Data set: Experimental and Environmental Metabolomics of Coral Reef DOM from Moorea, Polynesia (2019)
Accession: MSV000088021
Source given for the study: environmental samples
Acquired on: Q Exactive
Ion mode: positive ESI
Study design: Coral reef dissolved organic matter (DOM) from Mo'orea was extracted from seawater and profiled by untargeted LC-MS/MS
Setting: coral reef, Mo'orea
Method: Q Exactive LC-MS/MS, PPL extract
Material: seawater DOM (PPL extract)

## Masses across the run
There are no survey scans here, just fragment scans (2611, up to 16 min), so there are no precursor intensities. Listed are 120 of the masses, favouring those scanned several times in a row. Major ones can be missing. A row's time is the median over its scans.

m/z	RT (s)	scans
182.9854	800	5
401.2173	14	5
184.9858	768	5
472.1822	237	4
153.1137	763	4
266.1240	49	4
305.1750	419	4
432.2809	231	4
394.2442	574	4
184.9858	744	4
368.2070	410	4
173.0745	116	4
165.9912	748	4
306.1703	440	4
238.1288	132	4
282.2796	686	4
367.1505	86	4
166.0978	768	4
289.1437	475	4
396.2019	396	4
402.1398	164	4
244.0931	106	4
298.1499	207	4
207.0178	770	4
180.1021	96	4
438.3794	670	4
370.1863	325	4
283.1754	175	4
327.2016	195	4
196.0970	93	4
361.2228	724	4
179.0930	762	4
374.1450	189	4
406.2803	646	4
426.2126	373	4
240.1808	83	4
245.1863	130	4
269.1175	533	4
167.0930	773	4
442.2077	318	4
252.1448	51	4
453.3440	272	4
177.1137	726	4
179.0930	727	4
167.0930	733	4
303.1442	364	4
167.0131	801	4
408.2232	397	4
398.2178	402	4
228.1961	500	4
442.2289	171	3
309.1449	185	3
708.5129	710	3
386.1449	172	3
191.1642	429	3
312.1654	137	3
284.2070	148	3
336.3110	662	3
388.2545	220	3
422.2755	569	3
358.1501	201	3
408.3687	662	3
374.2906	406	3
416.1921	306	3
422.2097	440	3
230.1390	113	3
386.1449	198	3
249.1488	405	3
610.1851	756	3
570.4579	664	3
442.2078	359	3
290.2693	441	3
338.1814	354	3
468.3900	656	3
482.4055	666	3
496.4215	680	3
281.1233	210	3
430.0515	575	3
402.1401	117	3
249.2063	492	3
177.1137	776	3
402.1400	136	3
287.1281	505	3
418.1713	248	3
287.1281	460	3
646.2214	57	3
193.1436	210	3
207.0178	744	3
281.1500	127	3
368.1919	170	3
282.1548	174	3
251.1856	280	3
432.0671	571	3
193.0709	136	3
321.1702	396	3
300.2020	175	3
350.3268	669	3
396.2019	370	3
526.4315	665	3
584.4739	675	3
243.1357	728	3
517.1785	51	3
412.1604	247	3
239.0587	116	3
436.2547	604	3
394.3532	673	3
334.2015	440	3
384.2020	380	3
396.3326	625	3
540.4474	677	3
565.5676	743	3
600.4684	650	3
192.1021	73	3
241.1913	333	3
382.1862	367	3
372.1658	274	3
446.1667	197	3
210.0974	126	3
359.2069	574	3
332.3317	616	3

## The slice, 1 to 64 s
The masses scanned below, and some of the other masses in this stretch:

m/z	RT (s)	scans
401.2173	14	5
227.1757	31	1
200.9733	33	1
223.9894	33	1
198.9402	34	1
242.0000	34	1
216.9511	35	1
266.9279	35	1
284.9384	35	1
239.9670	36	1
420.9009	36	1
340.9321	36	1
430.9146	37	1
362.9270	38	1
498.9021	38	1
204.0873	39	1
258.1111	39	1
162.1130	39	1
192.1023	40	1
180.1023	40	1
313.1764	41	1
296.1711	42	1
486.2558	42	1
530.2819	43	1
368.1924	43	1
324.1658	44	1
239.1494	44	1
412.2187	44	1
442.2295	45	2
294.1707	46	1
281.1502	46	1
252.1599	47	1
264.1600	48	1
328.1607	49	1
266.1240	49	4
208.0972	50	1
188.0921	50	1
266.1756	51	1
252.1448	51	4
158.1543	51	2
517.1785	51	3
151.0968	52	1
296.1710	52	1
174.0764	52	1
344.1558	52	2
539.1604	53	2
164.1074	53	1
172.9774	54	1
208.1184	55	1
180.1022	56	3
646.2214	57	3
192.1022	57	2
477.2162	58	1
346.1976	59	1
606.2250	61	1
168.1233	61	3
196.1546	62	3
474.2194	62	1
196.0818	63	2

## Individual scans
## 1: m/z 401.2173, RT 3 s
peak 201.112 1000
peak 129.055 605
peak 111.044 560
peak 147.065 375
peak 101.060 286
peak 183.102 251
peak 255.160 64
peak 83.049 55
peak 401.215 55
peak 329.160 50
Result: The ion is C20H33O8+. Class: Carboxylic acids and derivatives.
Peak formulas, by exact mass: 83.049 C5H7O+; 101.060 C5H9O2+; 111.044 C6H7O2+; 129.055 C6H9O3+; 147.065 C6H11O4+; 183.102 C10H15O3+; 201.112 C10H17O4+; 255.160 C14H23O4+; 329.160 C16H25O7+; 401.215 C20H33O8+ precursor

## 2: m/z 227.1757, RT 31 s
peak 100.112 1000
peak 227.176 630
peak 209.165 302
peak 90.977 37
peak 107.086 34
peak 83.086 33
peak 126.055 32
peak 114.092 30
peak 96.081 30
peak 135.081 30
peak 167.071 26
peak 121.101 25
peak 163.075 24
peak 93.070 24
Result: The ion is C12H23N2O2+.
Peak formulas, by exact mass: 100.112 C6H14N+; 209.165 C12H21N2O+; 227.176 C12H23N2O2+ precursor

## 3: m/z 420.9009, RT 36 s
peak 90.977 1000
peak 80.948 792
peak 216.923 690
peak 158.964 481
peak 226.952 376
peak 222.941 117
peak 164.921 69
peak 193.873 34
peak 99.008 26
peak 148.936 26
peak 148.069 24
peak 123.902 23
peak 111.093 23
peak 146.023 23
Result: Likely inorganic or metal-containing ion.

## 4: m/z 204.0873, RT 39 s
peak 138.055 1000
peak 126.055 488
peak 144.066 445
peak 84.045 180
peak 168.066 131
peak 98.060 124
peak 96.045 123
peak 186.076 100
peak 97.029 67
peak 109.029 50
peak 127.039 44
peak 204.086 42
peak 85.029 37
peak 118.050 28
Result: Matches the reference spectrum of N-acetylglucosamine. Formula C8H15NO6, ion [M+H-H2O]+, structure CC(O)=NC1C(O)OC(CO)C(O)C1O. Ambiguous: N-Acetyl-D-Mannosamine (CC(=O)NC(C=O)C(O)C(O)C(O)CO) fits too. Compound class: Organic oxygen compounds / Organooxygen compounds.
Peak formulas, by exact mass: 84.045 C4H6NO+; 96.045 C5H6NO+; 97.029 C5H5O2+; 98.060 C5H8NO+; 109.029 C6H5O2+; 126.055 C6H8NO2+; 127.039 C6H7O3+; 138.055 C7H8NO2+; 144.066 C6H10NO3+; 168.066 C8H10NO3+; 186.076 C8H12NO4+; 204.086 C8H14NO5+ precursor

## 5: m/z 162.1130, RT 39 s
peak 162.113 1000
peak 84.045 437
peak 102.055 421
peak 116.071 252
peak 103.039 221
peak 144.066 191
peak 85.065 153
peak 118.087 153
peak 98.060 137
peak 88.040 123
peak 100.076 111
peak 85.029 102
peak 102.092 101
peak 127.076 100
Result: The ion is C7H16NO3+.
Peak formulas, by exact mass: 84.045 C4H6NO+; 85.029 C4H5O2+; 85.065 C5H9O+; 88.040 C3H6NO2+; 98.060 C5H8NO+; 100.076 C5H10NO+; 102.055 C4H8NO2+; 102.092 C5H12NO+; 103.039 C4H7O3+; 116.071 C5H10NO2+; 118.087 C5H12NO2+; 127.076 C7H11O2+; 162.113 C7H16NO3+ precursor

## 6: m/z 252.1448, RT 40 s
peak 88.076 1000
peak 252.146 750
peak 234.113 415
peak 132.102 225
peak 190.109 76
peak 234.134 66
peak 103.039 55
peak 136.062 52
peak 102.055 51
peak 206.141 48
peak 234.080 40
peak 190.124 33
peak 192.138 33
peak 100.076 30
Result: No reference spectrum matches. Formula: undetermined. Small ions: 136.062 C5H6N5+, 132.102 C6H14NO2+, 103.039 C4H7O3+, 102.055 C4H8NO2+, 88.076 C4H10NO+.

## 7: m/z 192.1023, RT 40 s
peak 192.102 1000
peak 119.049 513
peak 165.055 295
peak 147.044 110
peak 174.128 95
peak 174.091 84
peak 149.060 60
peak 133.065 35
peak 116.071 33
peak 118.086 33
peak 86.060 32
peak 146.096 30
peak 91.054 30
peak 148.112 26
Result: The ion is C11H14NO2+.
Peak formulas, by exact mass: 86.060 C4H8NO+; 91.054 C7H7+; 116.071 C5H10NO2+; 119.049 C8H7O+; 133.065 C9H9O+; 146.096 C10H12N+; 147.044 C9H7O2+; 148.112 C10H14N+; 149.060 C9H9O2+; 174.091 C11H12NO+; 192.102 C11H14NO2+ precursor

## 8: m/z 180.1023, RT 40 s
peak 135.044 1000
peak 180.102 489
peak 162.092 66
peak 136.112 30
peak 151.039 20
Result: The ion is C10H14NO2+.
Peak formulas, by exact mass: 135.044 C8H7O2+; 162.092 C10H12NO+; 180.102 C10H14NO2+ precursor

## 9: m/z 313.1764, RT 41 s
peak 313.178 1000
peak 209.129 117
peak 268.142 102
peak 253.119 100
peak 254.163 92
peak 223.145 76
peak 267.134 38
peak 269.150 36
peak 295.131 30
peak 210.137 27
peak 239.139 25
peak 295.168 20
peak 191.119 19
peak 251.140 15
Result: Tentative composition C15H25N2O5+.
Peak formulas, by exact mass: 191.119 C11H15N2O+; 209.129 C11H17N2O2+; 210.137 C11H18N2O2+•; 223.145 C12H19N2O2+; 239.139 C12H19N2O3+; 251.140 C13H19N2O3+; 253.119 C12H17N2O4+; 254.163 C13H22N2O3+•; 267.134 C13H19N2O4+; 268.142 C13H20N2O4+•; 269.150 C13H21N2O4+; 313.178 C15H25N2O5+ precursor

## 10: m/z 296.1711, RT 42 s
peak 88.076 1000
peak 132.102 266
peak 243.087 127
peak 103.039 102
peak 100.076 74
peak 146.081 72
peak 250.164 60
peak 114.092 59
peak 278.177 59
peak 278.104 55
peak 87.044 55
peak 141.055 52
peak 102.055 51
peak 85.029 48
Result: Likely formula C12H25NO7 ([M+H]+, ion C12H26NO7+).
Peak formulas, by exact mass: 85.029 C4H5O2+; 87.044 C4H7O2+; 88.076 C4H10NO+; 100.076 C5H10NO+; 102.055 C4H8NO2+; 103.039 C4H7O3+; 114.092 C6H12NO+; 132.102 C6H14NO2+; 141.055 C7H9O3+; 146.081 C6H12NO3+

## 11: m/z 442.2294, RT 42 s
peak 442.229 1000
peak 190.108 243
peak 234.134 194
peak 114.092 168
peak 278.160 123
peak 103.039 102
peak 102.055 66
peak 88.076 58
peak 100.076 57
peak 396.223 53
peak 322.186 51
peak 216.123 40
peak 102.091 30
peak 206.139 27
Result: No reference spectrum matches. Ranked ion formulas (unconfirmed): C18H36NO11+ 0.83. Assuming C18H36NO11+: fragment formulas: 396.223 C17H34NO9+, 322.186 C14H28NO7+, 278.160 C12H24NO6+, 234.134 C10H20NO5+, 216.123 C10H18NO4+, 206.139 C9H20NO4+, 190.108 C8H16NO4+, 103.039 C4H7O3+. Neutral losses: CH2O2 to 396.223.

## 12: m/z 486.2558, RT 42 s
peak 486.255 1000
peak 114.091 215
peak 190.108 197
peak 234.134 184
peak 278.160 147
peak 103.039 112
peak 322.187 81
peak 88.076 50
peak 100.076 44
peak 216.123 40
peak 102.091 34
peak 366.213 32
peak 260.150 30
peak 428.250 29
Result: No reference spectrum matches. Ranked ion formulas (unconfirmed): C20H40NO12+ 0.82. Assuming C20H40NO12+: assigned ions: 428.250 C18H38NO10+, 366.213 C16H32NO8+, 322.187 C14H28NO7+, 278.160 C12H24NO6+, 260.150 C12H22NO5+, 234.134 C10H20NO5+, 216.123 C10H18NO4+, 190.108 C8H16NO4+, 103.039 C4H7O3+.

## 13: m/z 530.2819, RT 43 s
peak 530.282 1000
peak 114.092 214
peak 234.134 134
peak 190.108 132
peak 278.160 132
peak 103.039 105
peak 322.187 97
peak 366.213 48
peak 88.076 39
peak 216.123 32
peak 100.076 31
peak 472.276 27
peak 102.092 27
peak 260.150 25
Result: Tentative composition C22H44NO13+. Class: Carboxylic acids and derivatives.
Peak formulas, by exact mass: 88.076 C4H10NO+; 100.076 C5H10NO+; 102.092 C5H12NO+; 103.039 C4H7O3+; 114.092 C6H12NO+; 190.108 C8H16NO4+; 216.123 C10H18NO4+; 234.134 C10H20NO5+; 260.150 C12H22NO5+; 278.160 C12H24NO6+; 322.187 C14H28NO7+; 366.213 C16H32NO8+; 472.276 C20H42NO11+; 530.282 C22H44NO13+ precursor

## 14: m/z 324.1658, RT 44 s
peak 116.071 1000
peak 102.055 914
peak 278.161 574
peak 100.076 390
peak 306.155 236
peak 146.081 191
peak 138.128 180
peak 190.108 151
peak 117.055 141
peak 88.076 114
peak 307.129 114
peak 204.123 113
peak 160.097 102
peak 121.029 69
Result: Tentative composition C13H26NO8+.
Peak formulas, by exact mass: 88.076 C4H10NO+; 100.076 C5H10NO+; 102.055 C4H8NO2+; 116.071 C5H10NO2+; 117.055 C5H9O3+; 121.029 C7H5O2+; 138.128 C9H16N+; 146.081 C6H12NO3+; 160.097 C7H14NO3+; 190.108 C8H16NO4+; 204.123 C9H18NO4+; 278.161 C12H24NO6+; 306.155 C13H24NO7+

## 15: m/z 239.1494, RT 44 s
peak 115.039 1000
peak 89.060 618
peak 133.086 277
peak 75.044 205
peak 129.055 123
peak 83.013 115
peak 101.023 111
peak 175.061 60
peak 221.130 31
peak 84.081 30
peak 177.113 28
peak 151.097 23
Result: Likely formula C10H22O6 ([M+H]+, ion C10H23O6+).
Peak formulas, by exact mass: 75.044 C3H7O2+; 83.013 C4H3O2+; 89.060 C4H9O2+; 101.023 C4H5O3+; 115.039 C5H7O3+; 129.055 C6H9O3+; 133.086 C6H13O3+

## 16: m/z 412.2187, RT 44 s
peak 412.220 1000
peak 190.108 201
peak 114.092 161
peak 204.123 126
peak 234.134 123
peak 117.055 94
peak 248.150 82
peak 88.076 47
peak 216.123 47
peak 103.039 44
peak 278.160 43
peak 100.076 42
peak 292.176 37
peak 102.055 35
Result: The ion is C17H34NO10+. Class: Carboxylic acids and derivatives.
Peak formulas, by exact mass: 88.076 C4H10NO+; 100.076 C5H10NO+; 102.055 C4H8NO2+; 103.039 C4H7O3+; 114.092 C6H12NO+; 117.055 C5H9O3+; 190.108 C8H16NO4+; 204.123 C9H18NO4+; 216.123 C10H18NO4+; 234.134 C10H20NO5+; 248.150 C11H22NO5+; 278.160 C12H24NO6+; 292.176 C13H26NO6+; 412.220 C17H34NO10+ precursor

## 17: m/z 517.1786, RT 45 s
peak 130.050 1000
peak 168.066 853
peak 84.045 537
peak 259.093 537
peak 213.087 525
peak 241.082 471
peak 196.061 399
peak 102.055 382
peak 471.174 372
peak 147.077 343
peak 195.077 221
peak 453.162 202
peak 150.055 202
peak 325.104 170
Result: Tentative composition C20H29N4O12+. Class: Carboxylic acids and derivatives.
Peak formulas, by exact mass: 84.045 C4H6NO+; 102.055 C4H8NO2+; 130.050 C5H8NO3+; 147.077 C5H11N2O3+; 150.055 C8H8NO2+; 168.066 C8H10NO3+; 195.077 C9H11N2O3+; 196.061 C9H10NO4+; 213.087 C9H13N2O4+; 241.082 C10H13N2O5+; 259.093 C10H15N2O6+; 325.104 C14H17N2O7+; 453.162 C19H25N4O9+; 471.174 C19H27N4O10+

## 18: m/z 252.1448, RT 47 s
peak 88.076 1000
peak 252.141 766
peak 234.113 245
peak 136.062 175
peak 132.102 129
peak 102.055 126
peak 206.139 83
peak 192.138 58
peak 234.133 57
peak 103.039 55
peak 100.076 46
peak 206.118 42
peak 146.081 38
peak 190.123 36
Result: Tentative composition C10H22NO6+.
Peak formulas, by exact mass: 88.076 C4H10NO+; 100.076 C5H10NO+; 102.055 C4H8NO2+; 103.039 C4H7O3+; 132.102 C6H14NO2+; 206.139 C9H20NO4+; 234.133 C10H20NO5+

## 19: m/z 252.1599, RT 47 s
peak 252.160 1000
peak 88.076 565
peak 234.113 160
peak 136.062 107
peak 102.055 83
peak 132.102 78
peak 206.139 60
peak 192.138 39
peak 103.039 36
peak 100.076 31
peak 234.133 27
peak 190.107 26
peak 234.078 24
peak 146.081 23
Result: Tentative composition C14H22NO3+.
Peak formulas, by exact mass: 88.076 C4H10NO+; 100.076 C5H10NO+; 102.055 C4H8NO2+; 103.039 C4H7O3+; 132.102 C6H14NO2+; 146.081 C6H12NO3+; 192.138 C12H18NO+; 252.160 C14H22NO3+ precursor

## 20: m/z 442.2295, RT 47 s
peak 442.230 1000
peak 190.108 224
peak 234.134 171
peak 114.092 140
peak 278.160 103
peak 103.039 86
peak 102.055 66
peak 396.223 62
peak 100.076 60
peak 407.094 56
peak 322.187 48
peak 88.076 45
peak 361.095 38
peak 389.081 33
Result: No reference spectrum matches. Ranked ion formulas (unconfirmed): C18H36NO11+ 0.70. Assuming C18H36NO11+: assigned product ions: 396.223 C17H34NO9+, 322.187 C14H28NO7+, 278.160 C12H24NO6+, 234.134 C10H20NO5+, 190.108 C8H16NO4+, 103.039 C4H7O3+.

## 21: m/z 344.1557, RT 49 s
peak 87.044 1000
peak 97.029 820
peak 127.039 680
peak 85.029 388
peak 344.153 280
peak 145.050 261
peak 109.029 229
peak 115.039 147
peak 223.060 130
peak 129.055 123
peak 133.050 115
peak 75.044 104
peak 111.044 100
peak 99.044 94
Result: Likely formula C12H22O10 ([M+NH4]+, ion C12H26NO10+). Class: Organooxygen compounds.
Peak formulas, by exact mass: 75.044 C3H7O2+; 85.029 C4H5O2+; 87.044 C4H7O2+; 97.029 C5H5O2+; 99.044 C5H7O2+; 109.029 C6H5O2+; 111.044 C6H7O2+; 115.039 C5H7O3+; 127.039 C6H7O3+; 129.055 C6H9O3+; 133.050 C5H9O4+; 145.050 C6H9O4+; 344.153 C12H26NO10+ precursor

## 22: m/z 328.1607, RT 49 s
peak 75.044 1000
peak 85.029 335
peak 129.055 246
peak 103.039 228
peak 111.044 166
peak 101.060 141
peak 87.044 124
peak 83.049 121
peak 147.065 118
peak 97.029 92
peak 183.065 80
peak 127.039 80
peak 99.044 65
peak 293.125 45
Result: Likely formula C12H22O9 ([M+NH4]+, ion C12H26NO9+).
Peak formulas, by exact mass: 75.044 C3H7O2+; 83.049 C5H7O+; 85.029 C4H5O2+; 87.044 C4H7O2+; 97.029 C5H5O2+; 99.044 C5H7O2+; 101.060 C5H9O2+; 103.039 C4H7O3+; 111.044 C6H7O2+; 127.039 C6H7O3+; 129.055 C6H9O3+; 147.065 C6H11O4+; 183.065 C9H11O4+

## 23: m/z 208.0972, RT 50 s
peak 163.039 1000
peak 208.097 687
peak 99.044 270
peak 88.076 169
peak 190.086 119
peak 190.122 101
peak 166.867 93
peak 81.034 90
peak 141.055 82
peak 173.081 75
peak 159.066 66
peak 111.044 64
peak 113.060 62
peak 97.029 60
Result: The ion is C11H14NO3+.
Ranked candidates for C11H13NO3 [M+H]+: N-acetylphenylalanine, CC(=O)NC(Cc1ccccc1)C(=O)O (12%); not listed (88%)
Peak formulas, by exact mass: 81.034 C5H5O+; 88.076 C4H10NO+; 97.029 C5H5O2+; 99.044 C5H7O2+; 111.044 C6H7O2+; 113.060 C6H9O2+; 141.055 C7H9O3+; 163.039 C9H7O3+; 190.086 C11H12NO2+; 208.097 C11H14NO3+ precursor

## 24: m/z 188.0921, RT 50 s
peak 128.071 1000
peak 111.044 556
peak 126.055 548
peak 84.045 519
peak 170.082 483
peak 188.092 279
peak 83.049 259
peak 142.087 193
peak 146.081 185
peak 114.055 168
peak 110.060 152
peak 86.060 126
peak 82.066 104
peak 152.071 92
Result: The ion is C8H14NO4+. Class: Organooxygen compounds.
Peak formulas, by exact mass: 82.066 C5H8N+; 83.049 C5H7O+; 84.045 C4H6NO+; 86.060 C4H8NO+; 110.060 C6H8NO+; 111.044 C6H7O2+; 114.055 C5H8NO2+; 126.055 C6H8NO2+; 128.071 C6H10NO2+; 142.087 C7H12NO2+; 146.081 C6H12NO3+; 152.071 C8H10NO2+; 170.082 C8H12NO3+; 188.092 C8H14NO4+ precursor

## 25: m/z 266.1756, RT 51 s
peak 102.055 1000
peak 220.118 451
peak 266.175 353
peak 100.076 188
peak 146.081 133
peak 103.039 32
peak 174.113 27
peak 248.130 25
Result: Likely formula C15H23NO3 ([M+H]+, ion C15H24NO3+).
Peak formulas, by exact mass: 100.076 C5H10NO+; 102.055 C4H8NO2+; 146.081 C6H12NO3+; 266.175 C15H24NO3+ precursor

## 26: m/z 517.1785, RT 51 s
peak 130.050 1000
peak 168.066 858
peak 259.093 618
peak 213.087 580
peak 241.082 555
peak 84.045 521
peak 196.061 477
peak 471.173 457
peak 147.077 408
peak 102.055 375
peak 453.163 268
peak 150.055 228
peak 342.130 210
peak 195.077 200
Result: Tentative composition C20H29N4O12+. Class: Carboxylic acids and derivatives.
Peak formulas, by exact mass: 84.045 C4H6NO+; 102.055 C4H8NO2+; 130.050 C5H8NO3+; 147.077 C5H11N2O3+; 150.055 C8H8NO2+; 168.066 C8H10NO3+; 195.077 C9H11N2O3+; 196.061 C9H10NO4+; 213.087 C9H13N2O4+; 241.082 C10H13N2O5+; 259.093 C10H15N2O6+; 342.130 C14H20N3O7+; 453.163 C19H25N4O9+; 471.173 C19H27N4O10+

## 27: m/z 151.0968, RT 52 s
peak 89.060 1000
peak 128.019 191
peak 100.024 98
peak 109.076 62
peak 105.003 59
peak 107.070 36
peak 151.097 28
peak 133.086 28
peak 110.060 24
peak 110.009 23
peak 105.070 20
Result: Likely Triethylene glycol, OCCOCCOCCO (C6H14O4, [M+H]+). Class: Organooxygen compounds.
Ranked candidates for C6H14O4 [M+H]+: Triethylene glycol, OCCOCCOCCO (80%); not listed (20%)
Peak formulas, by exact mass: 89.060 C4H9O2+; 151.097 C6H15O4+ precursor

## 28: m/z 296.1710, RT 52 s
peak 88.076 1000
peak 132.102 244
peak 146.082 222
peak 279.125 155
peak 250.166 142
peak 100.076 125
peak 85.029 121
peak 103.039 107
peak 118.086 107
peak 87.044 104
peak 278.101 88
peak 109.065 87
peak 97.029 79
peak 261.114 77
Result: Tentative composition C12H26NO7+.
Peak formulas, by exact mass: 85.029 C4H5O2+; 87.044 C4H7O2+; 88.076 C4H10NO+; 97.029 C5H5O2+; 100.076 C5H10NO+; 103.039 C4H7O3+; 109.065 C7H9O+; 118.086 C5H12NO2+; 132.102 C6H14NO2+; 146.082 C6H12NO3+; 250.166 C11H24NO5+

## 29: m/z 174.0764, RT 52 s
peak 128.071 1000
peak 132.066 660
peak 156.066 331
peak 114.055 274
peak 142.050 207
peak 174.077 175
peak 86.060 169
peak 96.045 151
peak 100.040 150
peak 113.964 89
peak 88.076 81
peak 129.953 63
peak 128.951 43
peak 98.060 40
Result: Likely formula C7H11NO4 ([M+H]+, ion C7H12NO4+).
Peak formulas, by exact mass: 86.060 C4H8NO+; 88.076 C4H10NO+; 96.045 C5H6NO+; 98.060 C5H8NO+; 100.040 C4H6NO2+; 114.055 C5H8NO2+; 128.071 C6H10NO2+; 132.066 C5H10NO3+; 142.050 C6H8NO3+; 156.066 C7H10NO3+; 174.077 C7H12NO4+ precursor

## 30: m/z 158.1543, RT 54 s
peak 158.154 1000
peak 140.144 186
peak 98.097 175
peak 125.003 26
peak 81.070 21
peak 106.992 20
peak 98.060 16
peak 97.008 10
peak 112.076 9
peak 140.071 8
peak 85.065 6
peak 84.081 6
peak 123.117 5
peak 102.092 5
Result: Likely formula C9H19NO ([M+H]+, ion C9H20NO+).
Peak formulas, by exact mass: 81.070 C6H9+; 98.097 C6H12N+; 140.144 C9H18N+; 158.154 C9H20NO+ precursor

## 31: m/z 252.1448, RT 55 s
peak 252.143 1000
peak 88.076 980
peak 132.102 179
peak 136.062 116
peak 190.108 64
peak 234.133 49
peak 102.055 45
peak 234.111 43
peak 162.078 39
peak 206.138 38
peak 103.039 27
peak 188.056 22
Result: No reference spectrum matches. Ranked ion formulas (unconfirmed): C10H22NO6+ 0.88. If right, neutral C10H21NO6, [M+H]+. Assuming C10H22NO6+: fragments: 190.108 C8H16NO4+, 132.102 C6H14NO2+, 102.055 C4H8NO2+, 88.076 C4H10NO+.

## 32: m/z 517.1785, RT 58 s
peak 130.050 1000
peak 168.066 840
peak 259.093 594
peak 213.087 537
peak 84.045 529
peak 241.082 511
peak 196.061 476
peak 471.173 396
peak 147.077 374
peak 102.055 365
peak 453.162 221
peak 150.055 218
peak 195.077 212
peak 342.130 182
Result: Tentative composition C20H29N4O12+. Class: Carboxylic acids and derivatives.
Peak formulas, by exact mass: 84.045 C4H6NO+; 102.055 C4H8NO2+; 130.050 C5H8NO3+; 147.077 C5H11N2O3+; 150.055 C8H8NO2+; 168.066 C8H10NO3+; 195.077 C9H11N2O3+; 196.061 C9H10NO4+; 213.087 C9H13N2O4+; 241.082 C10H13N2O5+; 259.093 C10H15N2O6+; 342.130 C14H20N3O7+; 453.162 C19H25N4O9+; 471.173 C19H27N4O10+

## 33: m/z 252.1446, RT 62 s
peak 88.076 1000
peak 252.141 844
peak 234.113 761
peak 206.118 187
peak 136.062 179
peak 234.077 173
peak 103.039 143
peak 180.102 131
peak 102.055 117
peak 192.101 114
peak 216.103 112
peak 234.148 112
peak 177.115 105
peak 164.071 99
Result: Tentative composition C10H22NO6+. This ion alone may not settle the call.

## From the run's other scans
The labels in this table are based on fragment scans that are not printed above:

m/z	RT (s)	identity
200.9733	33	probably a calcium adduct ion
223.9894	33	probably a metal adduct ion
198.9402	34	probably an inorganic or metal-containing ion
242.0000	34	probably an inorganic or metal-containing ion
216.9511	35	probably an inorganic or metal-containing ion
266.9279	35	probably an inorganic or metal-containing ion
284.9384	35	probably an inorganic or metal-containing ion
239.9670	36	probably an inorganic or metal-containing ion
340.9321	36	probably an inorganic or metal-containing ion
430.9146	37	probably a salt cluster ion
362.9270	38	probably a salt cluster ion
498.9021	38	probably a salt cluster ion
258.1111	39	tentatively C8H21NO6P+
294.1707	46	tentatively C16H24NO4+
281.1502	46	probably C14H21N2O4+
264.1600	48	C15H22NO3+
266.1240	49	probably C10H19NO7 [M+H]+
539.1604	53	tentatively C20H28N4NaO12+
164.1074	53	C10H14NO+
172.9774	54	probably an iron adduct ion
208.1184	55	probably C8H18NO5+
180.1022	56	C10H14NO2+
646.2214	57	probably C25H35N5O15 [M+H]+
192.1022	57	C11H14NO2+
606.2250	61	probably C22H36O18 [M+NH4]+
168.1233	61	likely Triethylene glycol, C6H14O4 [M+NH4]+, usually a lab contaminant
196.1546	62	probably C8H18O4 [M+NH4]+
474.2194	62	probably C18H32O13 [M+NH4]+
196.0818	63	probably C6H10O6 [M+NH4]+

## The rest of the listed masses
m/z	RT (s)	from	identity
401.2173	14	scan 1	C20H33O8+
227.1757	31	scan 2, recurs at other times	C12H23N2O2+ (perhaps background, or a peak's tail)
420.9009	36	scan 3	probably an inorganic or metal-containing ion
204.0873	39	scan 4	putatively N-acetylglucosamine or an isomer, C8H15NO6 [M+H-H2O]+
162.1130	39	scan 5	C7H16NO3+
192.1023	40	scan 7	C11H14NO2+
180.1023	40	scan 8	C10H14NO2+
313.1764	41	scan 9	tentatively C15H25N2O5+
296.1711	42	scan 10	probably C12H25NO7 [M+H]+
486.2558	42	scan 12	not assigned
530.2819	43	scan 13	tentatively C22H44NO13+
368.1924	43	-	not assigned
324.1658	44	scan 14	tentatively C13H26NO8+
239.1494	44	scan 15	probably C10H22O6 [M+H]+
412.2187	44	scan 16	C17H34NO10+
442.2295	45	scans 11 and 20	not assigned
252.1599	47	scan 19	tentatively C14H22NO3+
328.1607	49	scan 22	probably C12H22O9 [M+NH4]+
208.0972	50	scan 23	C11H14NO3+
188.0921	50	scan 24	C8H14NO4+
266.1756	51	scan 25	probably C15H23NO3 [M+H]+
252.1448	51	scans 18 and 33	tentatively C10H22NO6+
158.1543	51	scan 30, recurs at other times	probably C9H19NO [M+H]+ (perhaps background, or a peak's tail)
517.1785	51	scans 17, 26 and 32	tentatively C20H29N4O12+
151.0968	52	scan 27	likely Triethylene glycol, C6H14O4 [M+H]+, usually a lab contaminant
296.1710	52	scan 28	tentatively C12H26NO7+
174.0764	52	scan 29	probably C7H11NO4 [M+H]+
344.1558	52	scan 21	probably C12H22O10 [M+NH4]+
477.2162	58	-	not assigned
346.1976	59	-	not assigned